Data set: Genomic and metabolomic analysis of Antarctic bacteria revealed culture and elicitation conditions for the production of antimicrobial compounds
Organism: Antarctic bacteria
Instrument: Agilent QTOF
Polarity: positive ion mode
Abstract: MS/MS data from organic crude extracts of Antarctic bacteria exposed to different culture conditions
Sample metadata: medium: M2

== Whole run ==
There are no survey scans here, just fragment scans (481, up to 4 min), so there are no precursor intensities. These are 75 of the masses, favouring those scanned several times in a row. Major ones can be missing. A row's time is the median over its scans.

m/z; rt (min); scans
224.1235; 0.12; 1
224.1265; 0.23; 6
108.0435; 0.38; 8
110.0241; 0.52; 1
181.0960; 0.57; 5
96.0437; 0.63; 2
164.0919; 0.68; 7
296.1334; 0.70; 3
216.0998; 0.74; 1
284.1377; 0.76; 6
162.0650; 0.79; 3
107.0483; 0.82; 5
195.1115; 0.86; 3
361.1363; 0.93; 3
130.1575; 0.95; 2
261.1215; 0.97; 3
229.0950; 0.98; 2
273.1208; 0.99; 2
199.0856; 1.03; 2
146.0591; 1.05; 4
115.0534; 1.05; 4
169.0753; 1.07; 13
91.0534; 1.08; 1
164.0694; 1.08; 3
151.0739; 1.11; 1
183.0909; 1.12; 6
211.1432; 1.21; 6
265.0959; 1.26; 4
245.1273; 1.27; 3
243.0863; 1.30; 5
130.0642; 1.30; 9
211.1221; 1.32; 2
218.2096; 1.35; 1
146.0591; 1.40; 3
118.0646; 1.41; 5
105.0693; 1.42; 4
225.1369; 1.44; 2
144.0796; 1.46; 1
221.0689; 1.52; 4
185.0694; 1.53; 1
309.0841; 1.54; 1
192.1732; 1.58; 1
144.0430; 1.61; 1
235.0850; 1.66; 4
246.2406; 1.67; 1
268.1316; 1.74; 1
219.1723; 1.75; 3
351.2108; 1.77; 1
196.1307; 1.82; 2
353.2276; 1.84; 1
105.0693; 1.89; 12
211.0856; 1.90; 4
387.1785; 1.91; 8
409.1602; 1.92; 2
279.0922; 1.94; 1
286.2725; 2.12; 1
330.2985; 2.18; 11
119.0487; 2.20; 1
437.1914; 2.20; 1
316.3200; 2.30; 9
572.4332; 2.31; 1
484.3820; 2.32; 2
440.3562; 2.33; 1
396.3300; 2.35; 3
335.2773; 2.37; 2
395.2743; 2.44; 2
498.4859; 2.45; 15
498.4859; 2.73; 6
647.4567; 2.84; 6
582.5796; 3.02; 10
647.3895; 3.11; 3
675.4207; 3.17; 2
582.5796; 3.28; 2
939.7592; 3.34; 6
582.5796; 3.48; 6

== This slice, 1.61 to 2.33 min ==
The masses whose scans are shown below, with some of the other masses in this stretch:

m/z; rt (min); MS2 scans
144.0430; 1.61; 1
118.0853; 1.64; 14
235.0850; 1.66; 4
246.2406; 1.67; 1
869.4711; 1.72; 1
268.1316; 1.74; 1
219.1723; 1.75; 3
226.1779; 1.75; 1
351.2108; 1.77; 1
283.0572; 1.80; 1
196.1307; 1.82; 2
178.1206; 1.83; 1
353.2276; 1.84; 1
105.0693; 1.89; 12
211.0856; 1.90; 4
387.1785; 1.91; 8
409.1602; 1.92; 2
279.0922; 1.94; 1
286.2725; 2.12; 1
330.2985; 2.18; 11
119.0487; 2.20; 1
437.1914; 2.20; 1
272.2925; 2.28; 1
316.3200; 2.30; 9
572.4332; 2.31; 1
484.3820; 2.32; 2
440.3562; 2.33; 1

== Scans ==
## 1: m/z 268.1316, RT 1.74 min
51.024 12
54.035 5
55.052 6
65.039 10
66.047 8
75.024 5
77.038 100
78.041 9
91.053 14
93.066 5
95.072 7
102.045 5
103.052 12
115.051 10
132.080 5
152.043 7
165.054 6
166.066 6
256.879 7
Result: Tentative composition C17H18NO2+. Estimated probability 0.60.
Assigned peaks:
- 51.024 C4H3+
- 54.035 C3H4N+
- 65.039 C5H5+
- 77.038 C6H5+
- 91.053 C7H7+
- 132.080 C9H10N+

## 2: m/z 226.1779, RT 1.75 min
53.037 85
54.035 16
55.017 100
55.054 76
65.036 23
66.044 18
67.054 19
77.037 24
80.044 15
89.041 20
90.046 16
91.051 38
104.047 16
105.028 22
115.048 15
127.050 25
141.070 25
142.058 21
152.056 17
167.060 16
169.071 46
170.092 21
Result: Tentative composition C13H24NO2+. Much of the strong signal is not assigned to this ion.

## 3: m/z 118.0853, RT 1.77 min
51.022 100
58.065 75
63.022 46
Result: The ion is C5H12NO2+. This scan alone may not settle the call. Estimated probability 0.96.
Assigned peaks:
- 51.022 C4H3+
- 58.065 C3H8N+

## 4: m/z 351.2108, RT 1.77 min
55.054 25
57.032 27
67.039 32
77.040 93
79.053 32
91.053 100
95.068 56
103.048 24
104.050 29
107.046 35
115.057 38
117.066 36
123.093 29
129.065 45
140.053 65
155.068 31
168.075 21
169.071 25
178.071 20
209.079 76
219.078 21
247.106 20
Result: Low-mass fragments fit 123.093 C7H11N2+, 57.032 C3H5O+, 55.054 C4H7+. No formula scored well. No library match.

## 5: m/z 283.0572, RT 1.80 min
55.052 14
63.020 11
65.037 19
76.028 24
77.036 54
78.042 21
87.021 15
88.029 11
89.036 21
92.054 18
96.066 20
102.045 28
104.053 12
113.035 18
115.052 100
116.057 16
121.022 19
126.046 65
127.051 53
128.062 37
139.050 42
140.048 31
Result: The ion is C16H11O5+. This scan alone may not settle the call. Much of the strong signal is not assigned to this ion.

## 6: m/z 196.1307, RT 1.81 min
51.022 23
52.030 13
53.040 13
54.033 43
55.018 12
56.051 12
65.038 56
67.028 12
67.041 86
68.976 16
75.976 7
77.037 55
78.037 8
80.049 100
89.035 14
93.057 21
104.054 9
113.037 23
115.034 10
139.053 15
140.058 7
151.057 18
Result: Low-mass fragments fit 54.033 C3H4N+. Tentative formulas, best first: C11H18NO2+ 0.25. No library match.

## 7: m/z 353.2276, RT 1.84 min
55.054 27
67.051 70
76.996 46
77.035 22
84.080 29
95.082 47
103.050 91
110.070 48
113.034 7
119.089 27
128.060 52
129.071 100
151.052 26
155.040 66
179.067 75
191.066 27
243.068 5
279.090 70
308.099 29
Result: Low-mass fragments fit 84.080 C5H10N+, 55.054 C4H7+. Commonly read as 84.080 (lysine or pipecolate immonium), though other structures fit. No formula scored well. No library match.

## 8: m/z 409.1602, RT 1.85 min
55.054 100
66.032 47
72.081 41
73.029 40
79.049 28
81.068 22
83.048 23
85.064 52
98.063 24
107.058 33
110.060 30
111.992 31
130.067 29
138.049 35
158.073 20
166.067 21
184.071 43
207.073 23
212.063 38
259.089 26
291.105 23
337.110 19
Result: Low-mass fragments fit 73.029 C3H5O2+, 72.081 C4H10N+, 55.054 C4H7+. No formula scored well. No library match.

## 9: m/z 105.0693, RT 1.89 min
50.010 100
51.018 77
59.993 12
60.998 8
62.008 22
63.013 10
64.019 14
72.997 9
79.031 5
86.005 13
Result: The ion is C8H9+. Much of the strong signal is not assigned to this ion.

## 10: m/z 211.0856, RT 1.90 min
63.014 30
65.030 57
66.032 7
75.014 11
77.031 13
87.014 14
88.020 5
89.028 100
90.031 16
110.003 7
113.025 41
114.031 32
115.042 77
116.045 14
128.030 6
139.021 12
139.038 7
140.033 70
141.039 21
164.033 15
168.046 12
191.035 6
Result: Tentative composition C13H11N2O+. This scan alone may not settle the call. Much of the strong signal is not assigned to this ion.

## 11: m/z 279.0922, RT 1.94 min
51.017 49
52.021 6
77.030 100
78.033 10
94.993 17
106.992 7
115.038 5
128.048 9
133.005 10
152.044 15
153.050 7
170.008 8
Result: Tentative composition C18H16OP+. This scan alone may not settle the call. Much of the strong signal is not assigned to this ion.

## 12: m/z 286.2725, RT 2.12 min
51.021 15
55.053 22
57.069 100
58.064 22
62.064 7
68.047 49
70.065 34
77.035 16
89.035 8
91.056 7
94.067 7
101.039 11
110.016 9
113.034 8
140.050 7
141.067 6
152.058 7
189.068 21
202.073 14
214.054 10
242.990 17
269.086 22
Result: C17H36NO2+; most likely C17H35NO2 as [M+H]+. No structure assigned. Estimated probability 0.76.
Assigned peaks:
- 55.053 C4H7+
- 57.069 C4H9+
- 58.064 C3H8N+
- 70.065 C4H8N+

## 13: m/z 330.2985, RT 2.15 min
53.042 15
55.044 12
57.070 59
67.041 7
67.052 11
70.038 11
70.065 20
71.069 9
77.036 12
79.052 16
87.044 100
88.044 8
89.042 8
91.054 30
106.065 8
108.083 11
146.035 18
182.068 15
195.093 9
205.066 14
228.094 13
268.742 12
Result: Tentative composition C19H40NO3+. Estimated probability 0.87.
Assigned peaks:
- 57.070 C4H9+
- 70.065 C4H8N+
- 87.044 C4H7O2+
- 91.054 C7H7+
- 106.065 C7H8N+

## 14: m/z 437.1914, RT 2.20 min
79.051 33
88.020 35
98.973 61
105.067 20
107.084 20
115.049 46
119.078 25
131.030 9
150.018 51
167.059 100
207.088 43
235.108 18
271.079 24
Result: Tentative composition C24H30NaO6+. This scan alone may not settle the call. Much of the strong signal is not assigned to this ion.

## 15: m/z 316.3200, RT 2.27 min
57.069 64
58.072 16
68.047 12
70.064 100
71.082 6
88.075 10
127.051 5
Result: [M+H]+ of C19H41NO2; a weak lead is 2-[2-hydroxyethyl(pentadecyl)amino]ethanol, CCCCCCCCCCCCCCCN(CCO)CCO or something close to it. Estimated probability 0.55. Likely class: Organonitrogen compounds.
Assigned peaks:
- 57.069 C4H9+
- 70.064 C4H8N+
- 88.075 C4H10NO+

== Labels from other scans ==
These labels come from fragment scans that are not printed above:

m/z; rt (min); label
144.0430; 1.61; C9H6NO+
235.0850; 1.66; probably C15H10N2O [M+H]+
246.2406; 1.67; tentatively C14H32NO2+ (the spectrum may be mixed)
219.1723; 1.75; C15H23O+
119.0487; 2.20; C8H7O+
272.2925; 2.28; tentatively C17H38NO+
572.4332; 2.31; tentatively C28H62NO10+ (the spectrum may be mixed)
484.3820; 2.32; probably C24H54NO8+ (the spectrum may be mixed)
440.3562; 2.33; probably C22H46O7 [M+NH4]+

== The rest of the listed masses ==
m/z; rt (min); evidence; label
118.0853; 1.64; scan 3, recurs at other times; probably C5H12NO2+ (perhaps background, or a peak's tail)
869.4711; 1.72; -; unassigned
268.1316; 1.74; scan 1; tentatively C17H18NO2+
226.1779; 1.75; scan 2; tentatively C13H24NO2+ (the spectrum may be mixed)
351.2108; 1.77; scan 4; unassigned
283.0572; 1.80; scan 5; probably C16H11O5+ (the spectrum may be mixed)
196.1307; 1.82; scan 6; unassigned
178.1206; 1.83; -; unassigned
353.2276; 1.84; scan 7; unassigned
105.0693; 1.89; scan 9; probably C8H9+ (the spectrum may be mixed)
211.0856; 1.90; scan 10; tentatively C13H11N2O+ (the spectrum may be mixed)
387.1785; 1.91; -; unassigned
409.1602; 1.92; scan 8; unassigned
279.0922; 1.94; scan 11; tentatively C18H16OP+ (the spectrum may be mixed)
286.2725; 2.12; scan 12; probably C17H35NO2 [M+H]+
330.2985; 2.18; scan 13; tentatively C19H40NO3+
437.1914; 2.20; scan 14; tentatively C24H30NaO6+ (the spectrum may be mixed)
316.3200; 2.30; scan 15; tentatively 2-[2-hydroxyethyl(pentadecyl)amino]ethanol or an isomer, C19H41NO2 [M+H]+, usually a lab contaminant